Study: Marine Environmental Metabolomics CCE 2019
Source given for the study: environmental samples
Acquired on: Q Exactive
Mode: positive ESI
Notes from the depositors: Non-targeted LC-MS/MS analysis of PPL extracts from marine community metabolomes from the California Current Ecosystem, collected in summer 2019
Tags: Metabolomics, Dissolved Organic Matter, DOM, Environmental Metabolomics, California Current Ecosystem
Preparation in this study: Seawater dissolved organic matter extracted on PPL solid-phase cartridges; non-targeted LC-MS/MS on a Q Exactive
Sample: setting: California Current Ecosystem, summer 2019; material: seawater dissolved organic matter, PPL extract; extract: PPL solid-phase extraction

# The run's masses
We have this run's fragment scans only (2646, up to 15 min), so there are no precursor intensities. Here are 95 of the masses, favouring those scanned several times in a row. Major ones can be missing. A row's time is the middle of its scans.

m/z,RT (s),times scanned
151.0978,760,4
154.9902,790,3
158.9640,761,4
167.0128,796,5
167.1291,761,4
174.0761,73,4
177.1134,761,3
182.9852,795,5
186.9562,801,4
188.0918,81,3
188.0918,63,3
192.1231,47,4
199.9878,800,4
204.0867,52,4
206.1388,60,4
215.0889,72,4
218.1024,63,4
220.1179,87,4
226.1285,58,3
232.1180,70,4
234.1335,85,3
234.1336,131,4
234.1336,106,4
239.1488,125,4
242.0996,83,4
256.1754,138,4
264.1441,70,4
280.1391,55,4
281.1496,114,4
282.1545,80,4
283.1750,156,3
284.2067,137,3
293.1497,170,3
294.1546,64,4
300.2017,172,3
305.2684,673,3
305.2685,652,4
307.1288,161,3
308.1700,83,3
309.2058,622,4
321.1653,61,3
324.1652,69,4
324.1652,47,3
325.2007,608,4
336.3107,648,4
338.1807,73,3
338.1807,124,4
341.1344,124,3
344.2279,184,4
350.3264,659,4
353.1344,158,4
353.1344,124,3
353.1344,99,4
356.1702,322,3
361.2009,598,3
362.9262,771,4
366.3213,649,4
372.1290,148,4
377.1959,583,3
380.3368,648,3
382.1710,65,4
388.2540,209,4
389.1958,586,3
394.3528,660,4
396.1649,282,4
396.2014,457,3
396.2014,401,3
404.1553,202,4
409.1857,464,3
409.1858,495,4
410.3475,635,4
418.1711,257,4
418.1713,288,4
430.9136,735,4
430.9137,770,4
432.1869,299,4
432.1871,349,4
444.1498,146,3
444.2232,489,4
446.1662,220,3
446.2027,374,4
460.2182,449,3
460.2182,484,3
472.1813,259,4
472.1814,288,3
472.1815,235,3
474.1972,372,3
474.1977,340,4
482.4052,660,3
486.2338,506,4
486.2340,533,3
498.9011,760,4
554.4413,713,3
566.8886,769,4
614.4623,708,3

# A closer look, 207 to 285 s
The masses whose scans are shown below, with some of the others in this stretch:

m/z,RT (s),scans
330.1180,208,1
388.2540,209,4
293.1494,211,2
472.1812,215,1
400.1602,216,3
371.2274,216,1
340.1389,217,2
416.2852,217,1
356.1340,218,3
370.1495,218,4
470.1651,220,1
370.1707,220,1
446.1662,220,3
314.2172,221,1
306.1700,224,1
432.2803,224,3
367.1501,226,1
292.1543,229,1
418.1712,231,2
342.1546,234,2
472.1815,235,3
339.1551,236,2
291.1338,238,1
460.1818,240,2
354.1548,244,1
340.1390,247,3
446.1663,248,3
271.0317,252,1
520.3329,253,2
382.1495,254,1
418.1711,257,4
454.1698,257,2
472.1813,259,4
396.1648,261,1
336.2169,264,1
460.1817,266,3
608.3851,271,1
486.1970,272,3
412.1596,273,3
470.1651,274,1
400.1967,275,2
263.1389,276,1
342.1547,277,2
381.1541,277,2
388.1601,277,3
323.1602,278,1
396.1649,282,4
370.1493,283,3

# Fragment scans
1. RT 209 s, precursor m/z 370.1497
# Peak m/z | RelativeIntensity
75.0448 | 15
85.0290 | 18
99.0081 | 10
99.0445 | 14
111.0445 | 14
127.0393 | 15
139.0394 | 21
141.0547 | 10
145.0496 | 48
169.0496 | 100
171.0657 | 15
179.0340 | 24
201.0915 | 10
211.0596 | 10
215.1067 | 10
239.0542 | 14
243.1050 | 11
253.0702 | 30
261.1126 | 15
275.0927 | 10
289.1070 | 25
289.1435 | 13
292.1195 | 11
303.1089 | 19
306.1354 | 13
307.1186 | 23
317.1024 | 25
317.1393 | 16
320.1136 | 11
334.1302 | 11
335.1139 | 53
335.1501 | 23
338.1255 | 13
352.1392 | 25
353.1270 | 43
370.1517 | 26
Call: Ion formula C17H24NO8+; adduct and structure open. Estimated probability 1.00.

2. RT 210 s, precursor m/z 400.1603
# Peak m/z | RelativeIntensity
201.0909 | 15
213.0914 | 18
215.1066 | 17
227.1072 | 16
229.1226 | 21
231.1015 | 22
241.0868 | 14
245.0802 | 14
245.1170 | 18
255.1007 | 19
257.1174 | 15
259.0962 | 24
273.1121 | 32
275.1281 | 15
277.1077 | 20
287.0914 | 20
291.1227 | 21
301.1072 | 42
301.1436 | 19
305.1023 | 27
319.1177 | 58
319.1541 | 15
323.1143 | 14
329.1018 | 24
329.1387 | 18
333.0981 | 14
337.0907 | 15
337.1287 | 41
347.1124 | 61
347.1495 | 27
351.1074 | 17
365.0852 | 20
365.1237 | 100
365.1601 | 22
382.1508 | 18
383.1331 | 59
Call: C18H26NO9+; most likely C18H22O9 as [M+NH4]+. No structure assigned. Estimated probability 0.97.

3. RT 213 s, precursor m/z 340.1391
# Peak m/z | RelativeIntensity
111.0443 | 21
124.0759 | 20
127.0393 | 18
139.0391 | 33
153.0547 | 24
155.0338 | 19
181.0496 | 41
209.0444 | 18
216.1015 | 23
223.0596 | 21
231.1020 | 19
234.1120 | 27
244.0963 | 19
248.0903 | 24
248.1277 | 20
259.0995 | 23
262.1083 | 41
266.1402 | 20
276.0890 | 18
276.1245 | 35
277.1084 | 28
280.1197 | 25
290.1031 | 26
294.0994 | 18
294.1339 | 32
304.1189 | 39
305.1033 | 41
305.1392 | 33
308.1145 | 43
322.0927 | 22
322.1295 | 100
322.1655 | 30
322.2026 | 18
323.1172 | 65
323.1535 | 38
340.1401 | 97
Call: Ion formula C16H22NO7+; adduct and structure open. Estimated probability 1.00.

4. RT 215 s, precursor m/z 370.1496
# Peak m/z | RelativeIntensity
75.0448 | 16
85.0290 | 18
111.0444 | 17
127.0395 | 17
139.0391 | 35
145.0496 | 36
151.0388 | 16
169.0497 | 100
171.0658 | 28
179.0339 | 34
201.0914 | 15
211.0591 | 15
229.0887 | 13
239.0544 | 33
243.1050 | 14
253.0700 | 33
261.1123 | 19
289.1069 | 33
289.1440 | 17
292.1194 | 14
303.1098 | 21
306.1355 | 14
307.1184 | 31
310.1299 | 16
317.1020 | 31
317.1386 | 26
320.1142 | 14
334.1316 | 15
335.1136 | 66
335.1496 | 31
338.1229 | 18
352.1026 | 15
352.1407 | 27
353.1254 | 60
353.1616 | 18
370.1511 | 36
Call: Ion formula C17H24NO8+; adduct and structure open. Estimated probability 1.00.

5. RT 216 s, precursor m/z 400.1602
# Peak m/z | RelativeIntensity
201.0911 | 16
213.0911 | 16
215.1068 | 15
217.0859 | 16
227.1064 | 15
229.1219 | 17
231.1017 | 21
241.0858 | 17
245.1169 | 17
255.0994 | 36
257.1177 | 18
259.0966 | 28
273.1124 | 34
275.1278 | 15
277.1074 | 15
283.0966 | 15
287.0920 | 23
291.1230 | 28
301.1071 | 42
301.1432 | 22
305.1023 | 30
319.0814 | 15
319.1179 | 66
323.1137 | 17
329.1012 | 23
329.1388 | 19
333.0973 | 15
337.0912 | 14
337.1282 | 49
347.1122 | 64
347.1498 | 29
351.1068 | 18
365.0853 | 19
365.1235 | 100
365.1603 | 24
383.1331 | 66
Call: C18H26NO9+; most likely C18H22O9 as [M+NH4]+. No structure assigned. Estimated probability 0.97.

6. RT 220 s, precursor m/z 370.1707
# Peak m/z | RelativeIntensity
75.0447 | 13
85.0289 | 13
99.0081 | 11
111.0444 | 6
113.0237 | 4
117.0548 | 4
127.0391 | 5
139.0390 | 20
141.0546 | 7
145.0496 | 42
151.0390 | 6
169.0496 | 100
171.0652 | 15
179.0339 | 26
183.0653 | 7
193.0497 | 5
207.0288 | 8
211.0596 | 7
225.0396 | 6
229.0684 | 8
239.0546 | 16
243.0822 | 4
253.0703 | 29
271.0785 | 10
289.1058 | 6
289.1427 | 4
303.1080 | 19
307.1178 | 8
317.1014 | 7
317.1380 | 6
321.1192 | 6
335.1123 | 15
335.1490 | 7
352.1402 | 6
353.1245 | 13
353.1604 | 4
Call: C14H28NO10+; most likely C14H24O10 as [M+NH4]+. No structure assigned. Estimated probability 0.90.

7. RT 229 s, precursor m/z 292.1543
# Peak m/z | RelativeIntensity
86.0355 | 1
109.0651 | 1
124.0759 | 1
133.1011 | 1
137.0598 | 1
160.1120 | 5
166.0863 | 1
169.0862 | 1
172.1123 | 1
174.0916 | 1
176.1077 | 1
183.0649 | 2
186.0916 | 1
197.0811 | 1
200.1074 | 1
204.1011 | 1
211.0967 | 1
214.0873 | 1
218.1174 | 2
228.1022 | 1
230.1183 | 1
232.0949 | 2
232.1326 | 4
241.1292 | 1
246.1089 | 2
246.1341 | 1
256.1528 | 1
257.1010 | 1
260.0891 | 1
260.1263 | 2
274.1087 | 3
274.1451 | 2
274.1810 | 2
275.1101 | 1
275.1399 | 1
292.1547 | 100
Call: Ion formula probably C16H22NO4+. The call may need more than this one scan. Estimated probability 0.70.

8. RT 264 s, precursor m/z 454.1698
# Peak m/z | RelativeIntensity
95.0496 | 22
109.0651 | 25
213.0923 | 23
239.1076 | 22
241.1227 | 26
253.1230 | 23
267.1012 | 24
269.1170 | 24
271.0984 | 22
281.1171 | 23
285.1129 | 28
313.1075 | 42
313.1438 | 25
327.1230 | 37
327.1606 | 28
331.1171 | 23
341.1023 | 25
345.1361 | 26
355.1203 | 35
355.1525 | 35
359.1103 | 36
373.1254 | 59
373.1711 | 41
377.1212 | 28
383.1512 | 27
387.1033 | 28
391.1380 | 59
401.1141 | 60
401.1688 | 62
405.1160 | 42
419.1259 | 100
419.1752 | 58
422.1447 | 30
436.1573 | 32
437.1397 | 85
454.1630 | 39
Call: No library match. Formula: undetermined. Mass differences fit CH4O to 422.1447. Fragments with one fitting formula: 109.0651 C7H9O+, 95.0496 C6H7O+.

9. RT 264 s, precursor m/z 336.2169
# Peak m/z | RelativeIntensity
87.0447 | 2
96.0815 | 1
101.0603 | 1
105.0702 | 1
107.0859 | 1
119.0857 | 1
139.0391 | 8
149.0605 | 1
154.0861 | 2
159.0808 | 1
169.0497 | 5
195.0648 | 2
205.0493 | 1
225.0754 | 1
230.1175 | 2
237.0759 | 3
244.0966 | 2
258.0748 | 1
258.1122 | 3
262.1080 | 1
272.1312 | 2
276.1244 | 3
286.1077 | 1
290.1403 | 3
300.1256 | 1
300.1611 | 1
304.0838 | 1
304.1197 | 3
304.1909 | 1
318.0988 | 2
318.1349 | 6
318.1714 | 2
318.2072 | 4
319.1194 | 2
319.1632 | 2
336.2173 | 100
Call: Ion formula probably C19H30NO4+. A better scan would help confirm this.

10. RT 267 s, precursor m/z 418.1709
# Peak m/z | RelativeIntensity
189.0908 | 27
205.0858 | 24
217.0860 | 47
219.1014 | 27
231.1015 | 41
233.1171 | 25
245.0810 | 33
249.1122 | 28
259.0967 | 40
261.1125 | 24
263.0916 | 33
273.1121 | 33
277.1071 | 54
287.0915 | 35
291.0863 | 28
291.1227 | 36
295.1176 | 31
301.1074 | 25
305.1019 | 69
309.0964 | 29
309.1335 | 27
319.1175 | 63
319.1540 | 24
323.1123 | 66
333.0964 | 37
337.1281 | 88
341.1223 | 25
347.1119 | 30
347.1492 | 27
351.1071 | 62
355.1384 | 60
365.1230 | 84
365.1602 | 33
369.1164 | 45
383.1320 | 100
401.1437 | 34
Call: C18H28NO10+; most likely C18H24O10 as [M+NH4]+. No structure assigned. Estimated probability 0.95.

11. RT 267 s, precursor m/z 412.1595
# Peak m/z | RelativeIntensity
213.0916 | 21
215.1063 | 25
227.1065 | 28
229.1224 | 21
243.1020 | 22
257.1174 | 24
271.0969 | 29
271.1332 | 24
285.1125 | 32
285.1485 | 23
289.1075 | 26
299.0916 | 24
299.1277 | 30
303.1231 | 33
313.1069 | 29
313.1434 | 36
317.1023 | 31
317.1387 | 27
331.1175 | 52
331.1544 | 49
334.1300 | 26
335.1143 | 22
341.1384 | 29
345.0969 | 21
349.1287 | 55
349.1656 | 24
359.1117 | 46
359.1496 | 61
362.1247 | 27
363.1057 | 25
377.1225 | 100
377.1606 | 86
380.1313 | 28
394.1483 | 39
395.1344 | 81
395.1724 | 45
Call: Ion formula C19H26NO9+; adduct and structure open. Estimated probability 0.94.

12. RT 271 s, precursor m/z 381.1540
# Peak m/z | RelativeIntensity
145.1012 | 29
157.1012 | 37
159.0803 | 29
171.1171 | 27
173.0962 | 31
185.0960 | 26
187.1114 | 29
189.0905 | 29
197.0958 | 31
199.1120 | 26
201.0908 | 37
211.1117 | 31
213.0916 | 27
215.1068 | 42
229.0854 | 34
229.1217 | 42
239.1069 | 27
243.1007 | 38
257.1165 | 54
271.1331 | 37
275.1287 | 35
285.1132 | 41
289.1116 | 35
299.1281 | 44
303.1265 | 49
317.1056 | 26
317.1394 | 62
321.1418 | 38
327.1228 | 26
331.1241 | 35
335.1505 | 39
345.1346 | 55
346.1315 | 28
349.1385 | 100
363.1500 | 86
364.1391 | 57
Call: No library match. Formula: undetermined. Mass differences fit 2 H2O to 345.1346, CH2O2 to 335.1505, CH2O2 + H2O to 317.1394, C6H12O6 to 201.0908. Fragments with one fitting formula: 171.1171 C13H15+, 157.1012 C12H13+, 145.1012 C11H13+.

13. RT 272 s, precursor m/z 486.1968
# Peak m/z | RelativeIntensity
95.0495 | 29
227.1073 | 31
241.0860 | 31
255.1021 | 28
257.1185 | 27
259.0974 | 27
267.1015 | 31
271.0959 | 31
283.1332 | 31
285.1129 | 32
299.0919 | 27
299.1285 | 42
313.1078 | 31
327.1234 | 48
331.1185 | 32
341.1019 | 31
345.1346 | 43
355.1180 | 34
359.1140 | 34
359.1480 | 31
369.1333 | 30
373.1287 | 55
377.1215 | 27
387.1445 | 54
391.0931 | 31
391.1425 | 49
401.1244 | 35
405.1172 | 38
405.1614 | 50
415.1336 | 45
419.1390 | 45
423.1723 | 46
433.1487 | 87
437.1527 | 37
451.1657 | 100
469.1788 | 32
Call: C22H32NO11+; most likely C22H28O11 as [M+NH4]+. No structure assigned.

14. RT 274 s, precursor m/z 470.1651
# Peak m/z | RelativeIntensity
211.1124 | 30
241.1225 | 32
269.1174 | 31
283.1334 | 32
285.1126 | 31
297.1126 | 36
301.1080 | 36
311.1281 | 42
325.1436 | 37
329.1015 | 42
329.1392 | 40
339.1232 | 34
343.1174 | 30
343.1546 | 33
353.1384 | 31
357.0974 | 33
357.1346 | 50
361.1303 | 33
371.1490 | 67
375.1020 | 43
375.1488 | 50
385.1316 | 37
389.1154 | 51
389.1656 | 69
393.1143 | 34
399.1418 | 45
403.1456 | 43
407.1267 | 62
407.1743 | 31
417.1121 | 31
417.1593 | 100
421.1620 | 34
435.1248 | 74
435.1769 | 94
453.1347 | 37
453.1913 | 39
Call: Ion formula probably C21H28NO11+. Another ion of the same compound would help confirm this.

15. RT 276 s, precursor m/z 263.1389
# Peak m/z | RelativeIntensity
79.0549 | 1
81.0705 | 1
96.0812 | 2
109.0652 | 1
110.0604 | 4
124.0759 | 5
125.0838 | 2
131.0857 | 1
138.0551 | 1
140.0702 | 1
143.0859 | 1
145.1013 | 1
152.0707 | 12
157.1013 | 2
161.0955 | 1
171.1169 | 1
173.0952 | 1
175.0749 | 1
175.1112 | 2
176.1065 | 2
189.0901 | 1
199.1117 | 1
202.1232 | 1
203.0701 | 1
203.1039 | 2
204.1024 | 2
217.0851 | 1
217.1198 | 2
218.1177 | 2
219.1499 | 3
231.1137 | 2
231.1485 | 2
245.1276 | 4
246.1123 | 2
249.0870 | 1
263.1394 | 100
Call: Ion formula probably C14H19N2O3+. A better scan would help confirm this. Estimated probability 0.85.

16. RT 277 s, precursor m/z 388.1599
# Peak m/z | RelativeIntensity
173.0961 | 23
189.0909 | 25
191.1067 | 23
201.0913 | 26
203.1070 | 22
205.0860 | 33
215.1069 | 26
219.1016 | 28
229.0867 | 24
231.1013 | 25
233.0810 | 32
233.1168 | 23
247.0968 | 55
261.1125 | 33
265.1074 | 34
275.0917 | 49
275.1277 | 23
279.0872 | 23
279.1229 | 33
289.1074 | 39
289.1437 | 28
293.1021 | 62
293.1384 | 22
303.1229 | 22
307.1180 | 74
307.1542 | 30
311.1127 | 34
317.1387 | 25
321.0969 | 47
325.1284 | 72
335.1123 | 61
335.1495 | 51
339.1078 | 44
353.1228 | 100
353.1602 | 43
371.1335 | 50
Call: C17H26NO9+; most likely C17H22O9 as [M+NH4]+. No structure assigned. Estimated probability 0.99. Likely class: Prenol lipids.

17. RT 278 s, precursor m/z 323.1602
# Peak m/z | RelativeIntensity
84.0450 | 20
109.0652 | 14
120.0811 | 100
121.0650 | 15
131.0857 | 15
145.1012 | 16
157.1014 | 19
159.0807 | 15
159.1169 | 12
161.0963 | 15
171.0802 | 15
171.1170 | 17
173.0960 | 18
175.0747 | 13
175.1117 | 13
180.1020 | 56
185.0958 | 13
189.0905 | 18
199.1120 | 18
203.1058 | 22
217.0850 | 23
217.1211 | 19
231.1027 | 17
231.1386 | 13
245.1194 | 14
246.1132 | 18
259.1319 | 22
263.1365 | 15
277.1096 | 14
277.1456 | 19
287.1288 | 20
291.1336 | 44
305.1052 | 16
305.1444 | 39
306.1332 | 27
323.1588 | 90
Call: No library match. Formula: undetermined. Mass differences fit C8H13NO5 to 120.0811. Fragments with one fitting formula: 171.1170 C13H15+, 157.1014 C12H13+, 145.1012 C11H13+, 120.0811 C8H10N+, 84.0450 C4H6NO+.

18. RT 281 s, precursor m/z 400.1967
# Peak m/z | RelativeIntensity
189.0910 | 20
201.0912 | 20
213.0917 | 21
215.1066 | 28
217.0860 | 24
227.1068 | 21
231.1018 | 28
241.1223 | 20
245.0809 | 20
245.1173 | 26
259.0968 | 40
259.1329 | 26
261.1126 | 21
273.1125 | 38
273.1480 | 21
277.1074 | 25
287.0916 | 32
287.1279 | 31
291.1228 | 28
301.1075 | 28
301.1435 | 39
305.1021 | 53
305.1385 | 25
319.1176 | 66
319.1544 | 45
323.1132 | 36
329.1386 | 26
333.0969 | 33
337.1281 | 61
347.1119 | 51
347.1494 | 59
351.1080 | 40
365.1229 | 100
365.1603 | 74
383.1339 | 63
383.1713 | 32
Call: C19H30NO8+; most likely C19H26O8 as [M+NH4]+. No structure assigned. Estimated probability 0.94.

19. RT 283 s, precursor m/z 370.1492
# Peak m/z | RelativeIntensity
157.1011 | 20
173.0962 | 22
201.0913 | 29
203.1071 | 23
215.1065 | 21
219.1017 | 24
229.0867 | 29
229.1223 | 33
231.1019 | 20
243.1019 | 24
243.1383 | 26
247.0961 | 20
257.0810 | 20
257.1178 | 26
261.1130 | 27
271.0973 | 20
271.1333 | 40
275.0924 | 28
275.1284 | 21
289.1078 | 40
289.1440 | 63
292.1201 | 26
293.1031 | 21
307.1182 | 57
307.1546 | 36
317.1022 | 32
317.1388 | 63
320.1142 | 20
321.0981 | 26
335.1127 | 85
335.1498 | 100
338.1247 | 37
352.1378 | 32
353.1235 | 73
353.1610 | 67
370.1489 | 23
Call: Ion formula C17H24NO8+; adduct and structure open. Estimated probability 0.99.

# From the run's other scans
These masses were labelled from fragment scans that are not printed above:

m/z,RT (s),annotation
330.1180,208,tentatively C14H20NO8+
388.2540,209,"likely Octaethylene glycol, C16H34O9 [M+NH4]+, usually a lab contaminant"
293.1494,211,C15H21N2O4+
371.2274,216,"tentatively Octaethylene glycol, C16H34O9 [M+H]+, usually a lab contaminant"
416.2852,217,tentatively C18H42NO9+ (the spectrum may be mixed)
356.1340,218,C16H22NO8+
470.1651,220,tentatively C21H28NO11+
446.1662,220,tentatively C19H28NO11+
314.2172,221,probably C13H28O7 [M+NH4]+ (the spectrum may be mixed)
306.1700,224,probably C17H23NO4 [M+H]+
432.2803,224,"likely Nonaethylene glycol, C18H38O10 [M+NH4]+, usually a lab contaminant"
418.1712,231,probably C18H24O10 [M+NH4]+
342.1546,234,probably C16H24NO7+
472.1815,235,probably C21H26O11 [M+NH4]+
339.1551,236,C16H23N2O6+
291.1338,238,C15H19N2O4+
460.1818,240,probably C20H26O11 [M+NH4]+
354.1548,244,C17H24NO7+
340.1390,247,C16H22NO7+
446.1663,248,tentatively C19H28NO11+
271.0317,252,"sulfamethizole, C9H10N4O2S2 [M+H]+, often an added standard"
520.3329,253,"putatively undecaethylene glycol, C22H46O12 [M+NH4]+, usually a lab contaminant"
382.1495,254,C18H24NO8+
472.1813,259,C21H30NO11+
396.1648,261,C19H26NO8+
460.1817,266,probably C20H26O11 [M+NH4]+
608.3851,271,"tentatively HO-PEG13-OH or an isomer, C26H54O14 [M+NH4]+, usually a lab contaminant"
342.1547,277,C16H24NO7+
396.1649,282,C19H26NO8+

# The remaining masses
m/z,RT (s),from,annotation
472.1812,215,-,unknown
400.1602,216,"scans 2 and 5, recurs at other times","probably C18H22O9 [M+NH4]+ (perhaps background, or a peak's tail)"
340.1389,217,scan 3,C16H22NO7+
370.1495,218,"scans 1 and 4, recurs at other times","C17H24NO8+ (perhaps background, or a peak's tail)"
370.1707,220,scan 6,probably C14H24O10 [M+NH4]+
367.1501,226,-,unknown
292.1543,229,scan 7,tentatively C16H22NO4+
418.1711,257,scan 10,probably C18H24O10 [M+NH4]+
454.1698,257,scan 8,unknown
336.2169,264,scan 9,tentatively C19H30NO4+
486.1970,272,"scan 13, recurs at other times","probably C22H28O11 [M+NH4]+ (perhaps background, or a peak's tail)"
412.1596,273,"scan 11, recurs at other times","C19H26NO9+ (perhaps background, or a peak's tail)"
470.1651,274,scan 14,tentatively C21H28NO11+
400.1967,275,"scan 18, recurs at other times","probably C19H26O8 [M+NH4]+ (perhaps background, or a peak's tail)"
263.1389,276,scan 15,tentatively C14H19N2O3+
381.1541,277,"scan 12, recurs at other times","unknown (perhaps background, or a peak's tail)"
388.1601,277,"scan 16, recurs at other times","probably C17H22O9 [M+NH4]+ (perhaps background, or a peak's tail)"
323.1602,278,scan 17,unknown
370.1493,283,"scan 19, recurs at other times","C17H24NO8+ (perhaps background, or a peak's tail)"